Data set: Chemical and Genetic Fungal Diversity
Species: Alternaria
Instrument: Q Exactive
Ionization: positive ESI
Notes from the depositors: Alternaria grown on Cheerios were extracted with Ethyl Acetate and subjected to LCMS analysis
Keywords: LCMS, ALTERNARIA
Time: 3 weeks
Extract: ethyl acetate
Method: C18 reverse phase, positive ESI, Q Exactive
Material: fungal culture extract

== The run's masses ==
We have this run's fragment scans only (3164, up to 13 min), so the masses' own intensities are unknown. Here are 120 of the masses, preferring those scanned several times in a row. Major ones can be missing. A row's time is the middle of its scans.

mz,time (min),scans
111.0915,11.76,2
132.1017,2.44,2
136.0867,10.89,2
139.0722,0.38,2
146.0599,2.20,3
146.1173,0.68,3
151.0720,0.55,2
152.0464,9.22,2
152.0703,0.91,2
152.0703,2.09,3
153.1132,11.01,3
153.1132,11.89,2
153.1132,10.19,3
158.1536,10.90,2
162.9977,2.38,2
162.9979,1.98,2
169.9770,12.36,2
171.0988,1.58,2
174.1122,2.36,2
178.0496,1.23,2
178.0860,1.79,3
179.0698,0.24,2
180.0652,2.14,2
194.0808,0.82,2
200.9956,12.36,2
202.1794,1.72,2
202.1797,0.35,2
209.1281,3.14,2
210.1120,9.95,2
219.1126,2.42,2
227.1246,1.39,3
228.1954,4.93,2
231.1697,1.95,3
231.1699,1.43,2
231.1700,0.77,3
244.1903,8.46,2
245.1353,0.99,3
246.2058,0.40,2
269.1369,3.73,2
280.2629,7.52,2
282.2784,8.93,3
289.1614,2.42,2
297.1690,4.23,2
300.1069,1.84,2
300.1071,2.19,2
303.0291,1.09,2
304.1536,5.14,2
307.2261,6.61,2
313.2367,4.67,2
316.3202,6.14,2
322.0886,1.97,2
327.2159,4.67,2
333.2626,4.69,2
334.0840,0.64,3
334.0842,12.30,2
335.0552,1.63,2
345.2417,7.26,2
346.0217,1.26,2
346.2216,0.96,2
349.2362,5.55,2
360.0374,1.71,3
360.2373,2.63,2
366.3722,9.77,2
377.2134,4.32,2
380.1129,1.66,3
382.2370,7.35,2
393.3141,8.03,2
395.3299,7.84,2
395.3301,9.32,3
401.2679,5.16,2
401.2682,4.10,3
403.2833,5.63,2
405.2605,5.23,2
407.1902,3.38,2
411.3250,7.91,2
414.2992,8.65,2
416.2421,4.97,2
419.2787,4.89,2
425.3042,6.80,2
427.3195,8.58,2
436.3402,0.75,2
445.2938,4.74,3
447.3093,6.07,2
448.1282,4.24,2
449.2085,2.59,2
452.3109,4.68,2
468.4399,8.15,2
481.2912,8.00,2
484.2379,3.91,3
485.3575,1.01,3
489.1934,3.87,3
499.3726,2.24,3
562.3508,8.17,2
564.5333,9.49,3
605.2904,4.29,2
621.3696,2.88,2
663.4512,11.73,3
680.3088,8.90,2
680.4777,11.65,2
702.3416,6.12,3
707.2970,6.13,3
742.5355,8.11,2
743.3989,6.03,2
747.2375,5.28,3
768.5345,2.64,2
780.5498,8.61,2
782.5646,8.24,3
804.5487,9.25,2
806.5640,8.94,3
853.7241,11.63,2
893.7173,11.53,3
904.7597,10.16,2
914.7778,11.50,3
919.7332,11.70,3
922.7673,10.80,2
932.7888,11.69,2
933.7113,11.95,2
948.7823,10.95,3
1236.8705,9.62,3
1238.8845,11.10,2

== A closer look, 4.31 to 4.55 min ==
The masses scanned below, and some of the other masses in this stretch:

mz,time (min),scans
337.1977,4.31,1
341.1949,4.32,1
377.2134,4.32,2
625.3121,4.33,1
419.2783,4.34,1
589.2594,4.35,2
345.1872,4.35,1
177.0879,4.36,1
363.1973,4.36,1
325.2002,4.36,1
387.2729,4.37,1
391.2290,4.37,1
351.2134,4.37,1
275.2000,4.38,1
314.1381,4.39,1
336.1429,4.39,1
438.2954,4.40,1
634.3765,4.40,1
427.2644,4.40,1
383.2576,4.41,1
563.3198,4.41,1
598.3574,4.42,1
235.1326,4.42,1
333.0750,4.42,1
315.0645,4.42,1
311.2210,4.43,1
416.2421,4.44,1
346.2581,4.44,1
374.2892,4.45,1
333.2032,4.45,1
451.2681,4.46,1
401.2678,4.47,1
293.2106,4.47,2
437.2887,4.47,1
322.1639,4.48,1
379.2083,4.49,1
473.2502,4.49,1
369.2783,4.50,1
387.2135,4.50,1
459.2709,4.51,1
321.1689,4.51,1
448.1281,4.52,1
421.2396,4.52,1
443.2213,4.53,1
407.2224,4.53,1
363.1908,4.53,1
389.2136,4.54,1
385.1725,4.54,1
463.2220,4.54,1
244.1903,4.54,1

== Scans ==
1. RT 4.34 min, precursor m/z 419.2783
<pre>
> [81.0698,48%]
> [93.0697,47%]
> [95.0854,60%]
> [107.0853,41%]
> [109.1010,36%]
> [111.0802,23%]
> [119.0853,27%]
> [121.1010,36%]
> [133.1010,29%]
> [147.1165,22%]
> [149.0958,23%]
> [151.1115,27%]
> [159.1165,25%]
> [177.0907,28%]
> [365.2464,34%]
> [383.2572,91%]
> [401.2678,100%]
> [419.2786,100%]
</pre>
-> Likely formula C25H38O5 ([M+H]+, ion C25H39O5+). (p = 0.87).
Peak assignments:
  81.0698: C6H9+
  93.0697: C7H9+
  95.0854: C7H11+
  107.0853: C8H11+
  109.1010: C8H13+
  111.0802: C7H11O+
  119.0853: C9H11+
  133.1010: C10H13+
  147.1165: C11H15+
  149.0958: C10H13O+
  151.1115: C10H15O+
  159.1165: C12H15+
  177.0907: C11H13O2+
  365.2464: C25H33O2+ loss of 3 H2O
  383.2572: C25H35O3+ loss of 2 H2O
  401.2678: C25H37O4+ loss of H2O
  419.2786: precursor

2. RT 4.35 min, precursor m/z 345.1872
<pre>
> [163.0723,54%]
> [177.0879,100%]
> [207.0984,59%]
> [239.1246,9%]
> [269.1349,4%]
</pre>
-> The ion is C13H25N6O5+. Another ion of the same compound would help confirm this. (p = 0.91).
Peak assignments:
  163.0723: C6H7N6+
  177.0879: C7H9N6+
  239.1246: C9H15N6O2+
  269.1349: C10H17N6O3+ loss of C3H8O2

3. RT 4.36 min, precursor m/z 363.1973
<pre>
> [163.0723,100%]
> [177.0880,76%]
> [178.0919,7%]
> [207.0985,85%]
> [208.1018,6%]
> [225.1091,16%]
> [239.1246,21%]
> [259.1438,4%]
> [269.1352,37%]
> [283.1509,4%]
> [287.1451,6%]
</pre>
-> Likely formula C13H26N6O6 ([M+H]+, ion C13H27N6O6+). (p = 0.94). Class: Organonitrogen compounds.
Ranked candidates for C13H26N6O6 [M+H]+:
  COCN(CO)c1nc(N(CO)COC)nc(N(COC)COC)n1 0.46
  COCN(COC)c1nc(N(CO)CO)nc(N(COC)COC)n1 0.23
  something else 0.31
Peak assignments:
  163.0723: C6H7N6+
  177.0880: C7H9N6+
  269.1352: C10H17N6O3+
  283.1509: C11H19N6O3+
  287.1451: C10H19N6O4+ loss of C3H8O2

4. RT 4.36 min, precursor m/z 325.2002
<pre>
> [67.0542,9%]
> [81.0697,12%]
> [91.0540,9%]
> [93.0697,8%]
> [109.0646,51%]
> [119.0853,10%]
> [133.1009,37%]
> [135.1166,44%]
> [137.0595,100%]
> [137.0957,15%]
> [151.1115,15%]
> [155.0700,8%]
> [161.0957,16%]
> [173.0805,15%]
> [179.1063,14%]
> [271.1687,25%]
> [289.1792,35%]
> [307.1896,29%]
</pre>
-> Likely formula C18H28O5 ([M+H]+, ion C18H29O5+). (p = 0.80).
Peak assignments:
  67.0542: C5H7+
  81.0697: C6H9+
  91.0540: C7H7+
  93.0697: C7H9+
  109.0646: C7H9O+
  119.0853: C9H11+
  133.1009: C10H13+
  135.1166: C10H15+
  137.0595: C8H9O2+
  137.0957: C9H13O+
  151.1115: C10H15O+
  155.0700: C8H11O3+
  161.0957: C11H13O+
  173.0805: C8H13O4+
  179.1063: C11H15O2+
  271.1687: C18H23O2+ loss of 3 H2O
  289.1792: C18H25O3+ loss of 2 H2O
  307.1896: C18H27O4+ loss of H2O

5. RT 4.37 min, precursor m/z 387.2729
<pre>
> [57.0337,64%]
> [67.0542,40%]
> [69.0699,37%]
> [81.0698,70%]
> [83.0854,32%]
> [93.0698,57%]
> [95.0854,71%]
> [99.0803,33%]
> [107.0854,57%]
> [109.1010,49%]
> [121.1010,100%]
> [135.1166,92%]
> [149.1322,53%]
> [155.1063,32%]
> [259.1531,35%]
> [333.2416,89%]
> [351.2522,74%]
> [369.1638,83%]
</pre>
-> Likely formula C21H38O6 ([M+H]+, ion C21H39O6+). (p = 0.85).
Peak assignments:
  57.0337: C3H5O+
  67.0542: C5H7+
  69.0699: C5H9+
  81.0698: C6H9+
  83.0854: C6H11+
  93.0698: C7H9+
  95.0854: C7H11+
  99.0803: C6H11O+
  107.0854: C8H11+
  109.1010: C8H13+
  135.1166: C10H15+
  149.1322: C11H17+
  155.1063: C9H15O2+
  259.1531: C13H23O5+
  333.2416: C21H33O3+ loss of 3 H2O
  351.2522: C21H35O4+ loss of 2 H2O

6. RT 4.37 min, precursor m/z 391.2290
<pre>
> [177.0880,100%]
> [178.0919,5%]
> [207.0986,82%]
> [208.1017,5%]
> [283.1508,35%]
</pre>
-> Level 2: Hexa(methoxymethyl)melamine | C15H30N6O6 | [M+H]+ | COCN(COC)c1nc(N(COC)COC)nc(N(COC)COC)n1. Class: Organic nitrogen compounds > Organonitrogen compounds.
Peak assignments:
  177.0880: C7H9N6+
  207.0986: C8H11N6O+

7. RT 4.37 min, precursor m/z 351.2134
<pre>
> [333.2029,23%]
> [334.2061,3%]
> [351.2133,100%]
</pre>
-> Likely formula C18H32O5 ([M+Na]+, ion C18H32NaO5+). (p = 0.98).
Peak assignments:
  333.2029: C18H30NaO4+ loss of H2O
  351.2133: precursor

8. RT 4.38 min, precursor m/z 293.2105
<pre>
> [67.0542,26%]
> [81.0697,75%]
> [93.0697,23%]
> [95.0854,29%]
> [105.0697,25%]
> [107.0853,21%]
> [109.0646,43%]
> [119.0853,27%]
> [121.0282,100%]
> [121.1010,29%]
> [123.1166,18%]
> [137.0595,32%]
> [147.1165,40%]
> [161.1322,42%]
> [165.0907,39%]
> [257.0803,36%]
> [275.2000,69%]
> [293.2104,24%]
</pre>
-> The ion is C18H29O3+. (p = 1.00).
Peak assignments:
  67.0542: C5H7+
  81.0697: C6H9+
  93.0697: C7H9+
  95.0854: C7H11+
  105.0697: C8H9+
  107.0853: C8H11+
  109.0646: C7H9O+
  119.0853: C9H11+
  121.0282: C7H5O2+
  123.1166: C9H15+
  137.0595: C8H9O2+
  147.1165: C11H15+
  161.1322: C12H17+
  165.0907: C10H13O2+
  275.2000: C18H27O2+ loss of H2O
  293.2104: precursor

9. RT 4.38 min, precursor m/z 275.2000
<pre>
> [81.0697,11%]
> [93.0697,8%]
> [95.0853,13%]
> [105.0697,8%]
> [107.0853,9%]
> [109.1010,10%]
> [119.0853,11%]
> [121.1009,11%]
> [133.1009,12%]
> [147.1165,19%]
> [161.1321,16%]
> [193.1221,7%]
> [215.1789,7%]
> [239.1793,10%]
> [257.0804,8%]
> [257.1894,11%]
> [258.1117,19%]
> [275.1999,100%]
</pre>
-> The ion is C18H27O2+. (p = 1.00). Class: Fatty Acyls.
Peak assignments:
  81.0697: C6H9+
  93.0697: C7H9+
  95.0853: C7H11+
  105.0697: C8H9+
  107.0853: C8H11+
  109.1010: C8H13+
  119.0853: C9H11+
  133.1009: C10H13+
  147.1165: C11H15+
  161.1321: C12H17+
  193.1221: C12H17O2+ loss of C6H10
  215.1789: C16H23+ loss of C2H4O2
  239.1793: C18H23+ loss of 2 H2O
  257.1894: C18H25O+ loss of H2O
  275.1999: precursor

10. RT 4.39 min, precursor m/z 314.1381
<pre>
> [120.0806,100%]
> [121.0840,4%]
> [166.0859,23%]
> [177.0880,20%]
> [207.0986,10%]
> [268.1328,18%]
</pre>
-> Likely formula C18H19NO4 ([M+H]+, ion C18H20NO4+). (p = 0.95). Class: Carboxylic acids and derivatives.
Ranked candidates for C18H19NO4 [M+H]+:
  O=C(NC(Cc1ccccc1)C(=O)O)C(O)Cc1ccccc1 (in silico) 0.14
  O=C(O)C(Cc1ccccc1)NC1OC(=O)C2C3C=CC(C3)C12 0.05
  something else 0.81
Peak assignments:
  120.0806: C8H10N+
  166.0859: C9H12NO2+
  268.1328: C17H18NO2+ loss of CH2O2

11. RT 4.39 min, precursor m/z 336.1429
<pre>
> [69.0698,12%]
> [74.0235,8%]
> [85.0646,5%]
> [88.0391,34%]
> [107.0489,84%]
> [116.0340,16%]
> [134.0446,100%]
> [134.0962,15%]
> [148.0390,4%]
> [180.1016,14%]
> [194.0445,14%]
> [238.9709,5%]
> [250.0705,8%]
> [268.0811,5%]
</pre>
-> Likely formula C17H21NO6 ([M+H]+, ion C17H22NO6+). (p = 0.96). Class: Carboxylic acids and derivatives.
Ranked candidates for C17H21NO6 [M+H]+:
  CC(C)=CCOc1ccc(CC(=O)NC(CC(=O)O)C(=O)O)cc1 (in silico) 0.12
  something else 0.88
Peak assignments:
  69.0698: C5H9+
  74.0235: C2H4NO2+
  85.0646: C5H9O+
  88.0391: C3H6NO2+
  107.0489: C7H7O+
  116.0340: C4H6NO3+
  134.0446: C4H8NO4+
  134.0962: C9H12N+
  148.0390: C8H6NO2+
  180.1016: C10H14NO2+
  194.0445: C9H8NO4+
  250.0705: C12H12NO5+ loss of C5H10O
  268.0811: C12H14NO6+ loss of C5H8

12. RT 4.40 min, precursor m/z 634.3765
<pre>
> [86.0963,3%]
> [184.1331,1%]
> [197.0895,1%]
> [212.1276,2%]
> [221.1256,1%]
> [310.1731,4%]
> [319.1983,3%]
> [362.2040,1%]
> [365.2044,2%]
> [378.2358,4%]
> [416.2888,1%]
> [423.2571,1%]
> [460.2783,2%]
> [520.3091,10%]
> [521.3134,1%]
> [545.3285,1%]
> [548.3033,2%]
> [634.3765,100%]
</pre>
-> Likely formula C30H53N5O8 ([M+Na]+, ion C30H53N5NaO8+). (p = 0.98). Class: Peptidomimetics.
Peak assignments:
  86.0963: C5H12N+
  184.1331: C10H18NO2+
  197.0895: C7H14N2NaO3+
  212.1276: C11H18NO3+
  221.1256: C10H18N2NaO2+
  310.1731: C13H25N3NaO4+
  319.1983: C16H28N2NaO3+
  365.2044: C17H30N2NaO5+
  378.2358: C18H33N3NaO4+
  423.2571: C19H36N4NaO5+
  520.3091: C24H43N5NaO6+
  545.3285: C27H46N4NaO6+ loss of C3H7NO2
  548.3033: C25H43N5NaO7+ loss of C5H10O
  634.3765: precursor

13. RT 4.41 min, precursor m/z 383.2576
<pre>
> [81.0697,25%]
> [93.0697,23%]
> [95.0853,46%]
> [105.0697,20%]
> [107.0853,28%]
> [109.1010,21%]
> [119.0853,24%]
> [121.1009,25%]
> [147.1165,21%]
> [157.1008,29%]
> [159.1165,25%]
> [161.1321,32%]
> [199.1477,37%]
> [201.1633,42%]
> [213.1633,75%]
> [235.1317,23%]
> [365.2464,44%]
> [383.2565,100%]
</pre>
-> Comes out with scan 1, and together they fit one molecule, C25H38O5, as [M+H]+ there and [M+H-2H2O]+ here. So this ion is probably C25H35O3+.
Peak assignments:
  81.0697: C6H9+
  93.0697: C7H9+
  95.0853: C7H11+
  105.0697: C8H9+
  107.0853: C8H11+
  109.1010: C8H13+
  119.0853: C9H11+
  147.1165: C11H15+
  157.1008: C12H13+
  159.1165: C12H15+
  161.1321: C12H17+
  199.1477: C15H19+
  201.1633: C15H21+
  213.1633: C16H21+
  365.2464: C25H33O2+ loss of H2O
  383.2565: precursor

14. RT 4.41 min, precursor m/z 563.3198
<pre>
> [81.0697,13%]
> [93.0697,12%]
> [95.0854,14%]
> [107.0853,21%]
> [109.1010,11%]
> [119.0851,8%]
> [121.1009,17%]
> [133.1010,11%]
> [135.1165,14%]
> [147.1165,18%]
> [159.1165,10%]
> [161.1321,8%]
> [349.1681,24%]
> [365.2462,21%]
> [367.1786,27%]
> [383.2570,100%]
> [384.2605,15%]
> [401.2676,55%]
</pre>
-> Likely formula C31H46O9 ([M+H]+, ion C31H47O9+). (p = 0.92).
Peak assignments:
  81.0697: C6H9+
  93.0697: C7H9+
  95.0854: C7H11+
  107.0853: C8H11+
  109.1010: C8H13+
  119.0851: C9H11+
  133.1010: C10H13+
  135.1165: C10H15+
  147.1165: C11H15+
  159.1165: C12H15+
  161.1321: C12H17+
  365.2462: C25H33O2+
  383.2570: C25H35O3+
  401.2676: C25H37O4+

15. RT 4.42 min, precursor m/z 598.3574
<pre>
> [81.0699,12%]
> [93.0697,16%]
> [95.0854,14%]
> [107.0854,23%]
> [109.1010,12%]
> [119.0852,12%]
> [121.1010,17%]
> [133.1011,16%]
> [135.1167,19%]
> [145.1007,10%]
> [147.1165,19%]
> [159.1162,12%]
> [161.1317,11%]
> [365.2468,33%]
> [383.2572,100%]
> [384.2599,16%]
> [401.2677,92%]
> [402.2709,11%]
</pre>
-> Likely formula C31H48O10 ([M+NH4]+, ion C31H52NO10+). (p = 0.97).
Peak assignments:
  81.0699: C6H9+
  93.0697: C7H9+
  95.0854: C7H11+
  107.0854: C8H11+
  109.1010: C8H13+
  119.0852: C9H11+
  133.1011: C10H13+
  135.1167: C10H15+
  145.1007: C11H13+
  147.1165: C11H15+
  159.1162: C12H15+
  161.1317: C12H17+
  401.2677: C25H37O4+

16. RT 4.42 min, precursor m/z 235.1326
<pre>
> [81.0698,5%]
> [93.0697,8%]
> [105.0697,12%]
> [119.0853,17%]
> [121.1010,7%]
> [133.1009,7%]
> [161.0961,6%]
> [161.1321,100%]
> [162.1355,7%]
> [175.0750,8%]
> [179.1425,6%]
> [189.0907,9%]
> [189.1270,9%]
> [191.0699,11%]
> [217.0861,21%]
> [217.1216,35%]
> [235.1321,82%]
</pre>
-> The ion is C14H19O3+. (p = 1.00).
Peak assignments:
  81.0698: C6H9+
  93.0697: C7H9+
  105.0697: C8H9+
  119.0853: C9H11+
  133.1009: C10H13+
  161.0961: C11H13O+ loss of C3H6O2
  161.1321: C12H17+ loss of C2H2O3
  175.0750: C11H11O2+ loss of C3H8O
  179.1425: C12H19O+ loss of C2O2
  189.0907: C12H13O2+ loss of C2H6O
  189.1270: C13H17O+ loss of CH2O2
  191.0699: C11H11O3+ loss of C3H8
  217.1216: C14H17O2+ loss of H2O
  235.1321: precursor

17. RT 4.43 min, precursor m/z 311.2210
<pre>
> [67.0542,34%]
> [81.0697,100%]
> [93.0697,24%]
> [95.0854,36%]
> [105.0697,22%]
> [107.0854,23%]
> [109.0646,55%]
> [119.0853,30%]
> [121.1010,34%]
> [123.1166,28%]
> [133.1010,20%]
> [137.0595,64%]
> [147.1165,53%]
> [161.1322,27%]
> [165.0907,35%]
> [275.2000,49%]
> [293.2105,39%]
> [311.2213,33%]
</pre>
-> The ion is C18H31O4+. (p = 1.00).
Peak assignments:
  67.0542: C5H7+
  81.0697: C6H9+
  93.0697: C7H9+
  95.0854: C7H11+
  105.0697: C8H9+
  107.0854: C8H11+
  109.0646: C7H9O+
  119.0853: C9H11+
  123.1166: C9H15+
  133.1010: C10H13+
  137.0595: C8H9O2+
  147.1165: C11H15+
  161.1322: C12H17+
  165.0907: C10H13O2+
  275.2000: C18H27O2+ loss of 2 H2O
  293.2105: C18H29O3+ loss of H2O
  311.2213: precursor

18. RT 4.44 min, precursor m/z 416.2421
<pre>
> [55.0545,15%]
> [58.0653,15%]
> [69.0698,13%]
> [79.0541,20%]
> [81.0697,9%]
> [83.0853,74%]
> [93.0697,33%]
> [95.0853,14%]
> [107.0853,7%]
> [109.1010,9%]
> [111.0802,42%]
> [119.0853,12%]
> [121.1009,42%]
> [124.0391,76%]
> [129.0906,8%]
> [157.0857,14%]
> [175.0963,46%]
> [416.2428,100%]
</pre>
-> Ion formula probably C24H34NO5+. (p = 0.78).
Peak assignments:
  55.0545: C4H7+
  58.0653: C3H8N+
  69.0698: C5H9+
  79.0541: C6H7+
  81.0697: C6H9+
  83.0853: C6H11+
  93.0697: C7H9+
  95.0853: C7H11+
  107.0853: C8H11+
  109.1010: C8H13+
  111.0802: C7H11O+
  119.0853: C9H11+
  124.0391: C6H6NO2+
  129.0906: C7H13O2+
  157.0857: C8H13O3+
  175.0963: C8H15O4+
  416.2428: precursor

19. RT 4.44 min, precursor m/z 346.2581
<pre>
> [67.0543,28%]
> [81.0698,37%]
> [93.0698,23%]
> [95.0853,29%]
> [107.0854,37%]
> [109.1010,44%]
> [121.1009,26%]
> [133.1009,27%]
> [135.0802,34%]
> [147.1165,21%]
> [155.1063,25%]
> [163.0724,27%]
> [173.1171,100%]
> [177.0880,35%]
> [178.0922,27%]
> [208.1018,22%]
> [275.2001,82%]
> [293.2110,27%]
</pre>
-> Comes out with scan 7, and the two masses fit one molecule, C18H32O5, as [M+Na]+ there and [M+NH4]+ here. The ion is then C18H36NO5+.
Peak assignments:
  67.0543: C5H7+
  81.0698: C6H9+
  93.0698: C7H9+
  95.0853: C7H11+
  107.0854: C8H11+
  109.1010: C8H13+
  133.1009: C10H13+
  135.0802: C9H11O+
  147.1165: C11H15+
  155.1063: C9H15O2+
  173.1171: C9H17O3+
  275.2001: C18H27O2+
  293.2110: C18H29O3+ loss of 2 H2O + NH3

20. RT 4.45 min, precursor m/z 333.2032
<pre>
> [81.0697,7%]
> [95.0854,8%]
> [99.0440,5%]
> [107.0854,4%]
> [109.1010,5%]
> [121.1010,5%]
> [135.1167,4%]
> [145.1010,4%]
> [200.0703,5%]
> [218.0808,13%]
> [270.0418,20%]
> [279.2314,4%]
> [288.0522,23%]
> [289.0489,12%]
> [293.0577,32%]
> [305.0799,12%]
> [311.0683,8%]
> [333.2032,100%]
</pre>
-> Likely formula C18H30O4 ([M+Na]+, ion C18H30NaO4+).

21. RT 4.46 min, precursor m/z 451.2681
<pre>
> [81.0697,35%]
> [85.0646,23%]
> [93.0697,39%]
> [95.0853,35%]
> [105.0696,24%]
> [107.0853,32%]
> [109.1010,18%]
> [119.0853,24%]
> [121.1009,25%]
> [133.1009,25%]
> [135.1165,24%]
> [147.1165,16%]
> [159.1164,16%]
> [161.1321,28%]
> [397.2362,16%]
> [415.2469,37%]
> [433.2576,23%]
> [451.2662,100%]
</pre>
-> Likely formula C25H38O7 ([M+H]+, ion C25H39O7+). (p = 0.75).
Peak assignments:
  81.0697: C6H9+
  85.0646: C5H9O+
  93.0697: C7H9+
  95.0853: C7H11+
  105.0696: C8H9+
  107.0853: C8H11+
  109.1010: C8H13+
  119.0853: C9H11+
  133.1009: C10H13+
  135.1165: C10H15+
  147.1165: C11H15+
  159.1164: C12H15+
  161.1321: C12H17+
  397.2362: C25H33O4+ loss of 3 H2O
  415.2469: C25H35O5+ loss of 2 H2O
  433.2576: C25H37O6+ loss of H2O
  451.2662: precursor

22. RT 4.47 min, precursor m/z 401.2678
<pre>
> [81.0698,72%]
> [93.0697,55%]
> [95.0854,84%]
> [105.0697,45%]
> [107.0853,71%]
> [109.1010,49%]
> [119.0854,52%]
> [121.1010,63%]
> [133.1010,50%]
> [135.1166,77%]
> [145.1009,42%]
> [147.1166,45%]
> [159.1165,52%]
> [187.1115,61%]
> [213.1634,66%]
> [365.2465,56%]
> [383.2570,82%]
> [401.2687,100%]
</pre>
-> The ion is C25H37O4+. (p = 1.00).
Peak assignments:
  81.0698: C6H9+
  93.0697: C7H9+
  95.0854: C7H11+
  105.0697: C8H9+
  107.0853: C8H11+
  109.1010: C8H13+
  119.0854: C9H11+
  133.1010: C10H13+
  135.1166: C10H15+
  145.1009: C11H13+
  147.1166: C11H15+
  159.1165: C12H15+
  187.1115: C13H15O+
  213.1634: C16H21+
  365.2465: C25H33O2+ loss of 2 H2O
  383.2570: C25H35O3+ loss of H2O
  401.2687: precursor

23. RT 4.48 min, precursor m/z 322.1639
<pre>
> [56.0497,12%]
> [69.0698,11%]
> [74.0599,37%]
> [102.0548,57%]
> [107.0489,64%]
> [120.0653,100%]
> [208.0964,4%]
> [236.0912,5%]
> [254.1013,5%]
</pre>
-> Likely formula C17H23NO5 ([M+H]+, ion C17H24NO5+). (p = 0.99). Class: Carboxylic acids and derivatives.
Ranked candidates for C17H23NO5 [M+H]+:
  CC(C)=CCOc1ccc(CC(=O)NC(C(=O)O)C(C)O)cc1 (in silico) 0.21
  something else 0.79
Peak assignments:
  56.0497: C3H6N+
  69.0698: C5H9+
  74.0599: C3H8NO+
  102.0548: C4H8NO2+
  107.0489: C7H7O+
  120.0653: C4H10NO3+
  208.0964: C11H14NO3+
  236.0912: C12H14NO4+ loss of C5H10O
  254.1013: C12H16NO5+ loss of C5H8

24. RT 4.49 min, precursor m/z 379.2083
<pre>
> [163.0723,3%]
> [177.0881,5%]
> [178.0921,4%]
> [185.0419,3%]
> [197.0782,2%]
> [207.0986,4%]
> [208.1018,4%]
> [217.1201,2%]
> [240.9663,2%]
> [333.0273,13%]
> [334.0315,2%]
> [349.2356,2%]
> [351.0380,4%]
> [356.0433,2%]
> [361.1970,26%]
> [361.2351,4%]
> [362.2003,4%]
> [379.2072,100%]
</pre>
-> The ion is C19H32NaO6+. Another ion of the same compound would help confirm this. (p = 0.92).
Peak assignments:
  163.0723: C8H12NaO2+
  177.0881: C9H14NaO2+
  185.0419: C6H10NaO5+
  197.0782: C8H14NaO4+
  207.0986: C10H16NaO3+
  217.1201: C12H18NaO2+
  361.1970: C19H30NaO5+ loss of H2O
  379.2072: precursor

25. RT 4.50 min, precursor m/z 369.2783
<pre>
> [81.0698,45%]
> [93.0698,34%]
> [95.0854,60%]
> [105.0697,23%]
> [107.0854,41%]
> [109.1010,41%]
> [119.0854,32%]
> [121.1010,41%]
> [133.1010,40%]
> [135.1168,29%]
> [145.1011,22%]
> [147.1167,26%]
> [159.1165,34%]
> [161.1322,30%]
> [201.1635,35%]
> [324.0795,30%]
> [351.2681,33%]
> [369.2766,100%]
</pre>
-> The ion is C25H37O2+. (p = 1.00).
Peak assignments:
  81.0698: C6H9+
  93.0698: C7H9+
  95.0854: C7H11+
  105.0697: C8H9+
  107.0854: C8H11+
  109.1010: C8H13+
  119.0854: C9H11+
  133.1010: C10H13+
  135.1168: C10H15+
  145.1011: C11H13+
  147.1167: C11H15+
  159.1165: C12H15+
  161.1322: C12H17+
  201.1635: C15H21+
  351.2681: C25H35O+ loss of H2O
  369.2766: precursor

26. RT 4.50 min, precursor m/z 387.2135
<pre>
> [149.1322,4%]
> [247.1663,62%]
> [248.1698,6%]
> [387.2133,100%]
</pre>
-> Likely formula C21H32O5 ([M+Na]+, ion C21H32NaO5+). (p = 0.96).
Ranked candidates for C21H32O5 [M+Na]+:
  Talarolutin B, CC1CC(=O)C2=C(O1)OC1(C)CCC3C(C)(C)C(O)CC(O)C3(C)C1C2 0.21
  Tricycloalternarene 6a, CC(CCC(O)C(C)(C)O)C1=CCC2(C)OC3=C(CC12)C(=O)CCC3O 0.11
  Tricycloalternarene E, CC(CO)CCCC(C)C1=CCC2(C)OC3=C(CC12O)C(=O)C(O)CC3 0.11
  Tricycloalternarene 6b, CC(CCC(O)C(C)(C)O)C1=CCC2(C)OC3=C(CC12)C(=O)C(O)CC3 0.08
  something else 0.49
Peak assignments:
  149.1322: C11H17+
  247.1663: C14H24NaO2+
  387.2133: precursor

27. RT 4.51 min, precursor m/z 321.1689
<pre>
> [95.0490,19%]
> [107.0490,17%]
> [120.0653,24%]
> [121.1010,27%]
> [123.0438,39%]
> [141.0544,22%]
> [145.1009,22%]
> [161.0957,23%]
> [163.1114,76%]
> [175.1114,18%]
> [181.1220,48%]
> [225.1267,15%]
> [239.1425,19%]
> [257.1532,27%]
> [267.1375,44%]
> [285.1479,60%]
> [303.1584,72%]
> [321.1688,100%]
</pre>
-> Likely formula C18H24O5 ([M+H]+, ion C18H25O5+). (p = 0.97).
Ranked candidates for C18H24O5 [M+H]+:
  CC12CCC3C(CCC4(O)C(O)C(=O)C=CC34O)C1CCC2=O 0.04
  Tricycloalternarene L, CC(CCC(=O)O)C1=CCC2(C)OC3=C(CC12)C(=O)CCC3O 0.03
  Tricycloalternarene a, CC(CCC(=O)O)C1=CCC2(C)OC3=C(CC12)C(=O)C(O)CC3 0.03
  something else 0.90
Peak assignments:
  95.0490: C6H7O+
  107.0490: C7H7O+
  123.0438: C7H7O2+
  141.0544: C7H9O3+
  145.1009: C11H13+
  161.0957: C11H13O+
  163.1114: C11H15O+
  175.1114: C12H15O+
  181.1220: C11H17O2+
  225.1267: C16H17O+
  239.1425: C17H19O+
  257.1532: C17H21O2+ loss of CH2O2 + H2O
  267.1375: C18H19O2+ loss of 3 H2O
  285.1479: C18H21O3+ loss of 2 H2O
  303.1584: C18H23O4+ loss of H2O
  321.1688: precursor

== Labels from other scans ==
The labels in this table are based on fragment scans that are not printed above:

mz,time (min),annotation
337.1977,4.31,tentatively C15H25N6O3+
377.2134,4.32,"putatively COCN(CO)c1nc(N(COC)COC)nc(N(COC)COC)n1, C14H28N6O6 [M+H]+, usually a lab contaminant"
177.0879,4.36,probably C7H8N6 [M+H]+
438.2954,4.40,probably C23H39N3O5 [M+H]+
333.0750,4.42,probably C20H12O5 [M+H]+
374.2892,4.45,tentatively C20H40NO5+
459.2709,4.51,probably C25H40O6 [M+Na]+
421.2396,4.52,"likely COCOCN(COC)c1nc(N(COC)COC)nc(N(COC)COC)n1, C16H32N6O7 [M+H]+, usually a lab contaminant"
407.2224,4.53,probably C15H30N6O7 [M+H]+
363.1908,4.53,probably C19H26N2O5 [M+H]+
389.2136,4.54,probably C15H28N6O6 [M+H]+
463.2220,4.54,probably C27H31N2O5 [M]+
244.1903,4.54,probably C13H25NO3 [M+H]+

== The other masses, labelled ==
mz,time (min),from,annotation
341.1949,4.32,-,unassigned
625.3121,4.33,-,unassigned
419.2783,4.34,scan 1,probably C25H38O5 [M+H]+
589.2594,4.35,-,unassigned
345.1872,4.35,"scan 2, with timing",probably [M+H-H2O]+ of the molecule that gives 363.1973 (C13H26N6O6)
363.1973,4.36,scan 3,probably C13H26N6O6 [M+H]+
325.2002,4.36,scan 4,probably C18H28O5 [M+H]+
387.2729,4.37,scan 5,probably C21H38O6 [M+H]+
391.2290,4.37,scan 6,"putatively Hexa(methoxymethyl)melamine, C15H30N6O6 [M+H]+, usually a lab contaminant"
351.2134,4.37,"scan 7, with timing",probably [M+Na]+ of the molecule that gives 346.2581 (C18H32O5)
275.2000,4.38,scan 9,C18H27O2+
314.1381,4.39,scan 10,probably C18H19NO4 [M+H]+
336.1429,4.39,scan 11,probably C17H21NO6 [M+H]+
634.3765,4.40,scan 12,probably C30H53N5O8 [M+Na]+
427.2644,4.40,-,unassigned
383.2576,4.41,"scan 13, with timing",probably [M+H-2H2O]+ of the molecule that gives 419.2783 (C25H38O5)
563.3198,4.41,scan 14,probably C31H46O9 [M+H]+
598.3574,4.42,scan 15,probably C31H48O10 [M+NH4]+
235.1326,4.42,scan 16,C14H19O3+
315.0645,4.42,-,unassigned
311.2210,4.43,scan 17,C18H31O4+
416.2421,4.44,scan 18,tentatively C24H34NO5+
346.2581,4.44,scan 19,probably C18H32O5 [M+NH4]+
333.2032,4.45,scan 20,probably C18H30O4 [M+Na]+
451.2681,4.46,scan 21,probably C25H38O7 [M+H]+
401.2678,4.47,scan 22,C25H37O4+
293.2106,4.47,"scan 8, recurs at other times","C18H29O3+ (perhaps background, or a peak's tail)"
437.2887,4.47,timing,probably [M+H]+ of the molecule that gives 459.2709 (C25H40O6)
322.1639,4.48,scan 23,probably C17H23NO5 [M+H]+
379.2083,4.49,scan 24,probably C19H32NaO6+
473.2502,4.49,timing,probably [M+Na]+ of the molecule that gives 451.2681 (C25H38O7)
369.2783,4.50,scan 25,C25H37O2+
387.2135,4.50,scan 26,probably C21H32O5 [M+Na]+
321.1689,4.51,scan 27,probably C18H24O5 [M+H]+
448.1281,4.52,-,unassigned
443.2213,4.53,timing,"probably [M+Na]+ of the molecule that gives 421.2396 (likely COCOCN(COC)c1nc(N(COC)COC)nc(N(COC)COC)n1), usually a lab contaminant"
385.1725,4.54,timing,probably [M+Na]+ of the molecule that gives 363.1908 (C19H26N2O5)

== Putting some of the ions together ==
- At 4.34 min, 2 masses probably come from one molecule, C25H38O5: 419.2783 [M+H]+ and 383.2576 [M+H-2H2O]+.
- At 4.36 min, 2 masses probably come from one molecule, C13H26N6O6: 363.1973 [M+H]+ and 345.1872 [M+H-H2O]+.
- At 4.44 min, 2 masses probably come from one molecule, C18H32O5: 346.2581 [M+NH4]+ and 351.2134 [M+Na]+.
- At 4.46 min, 2 masses probably come from one molecule, C25H38O7: 451.2681 [M+H]+ and 473.2502 [M+Na]+.
- At 4.51 min, 2 masses probably come from one molecule, C25H40O6: 459.2709 [M+Na]+ and 437.2887 [M+H]+.
- At 4.52 min, 2 masses probably come from one molecule, likely COCOCN(COC)c1nc(N(COC)COC)nc(N(COC)COC)n1 (C16H32N6O7), usually a lab contaminant: 421.2396 [M+H]+ and 443.2213 [M+Na]+.
- At 4.53 min, 2 masses probably come from one molecule, C19H26N2O5: 363.1908 [M+H]+ and 385.1725 [M+Na]+.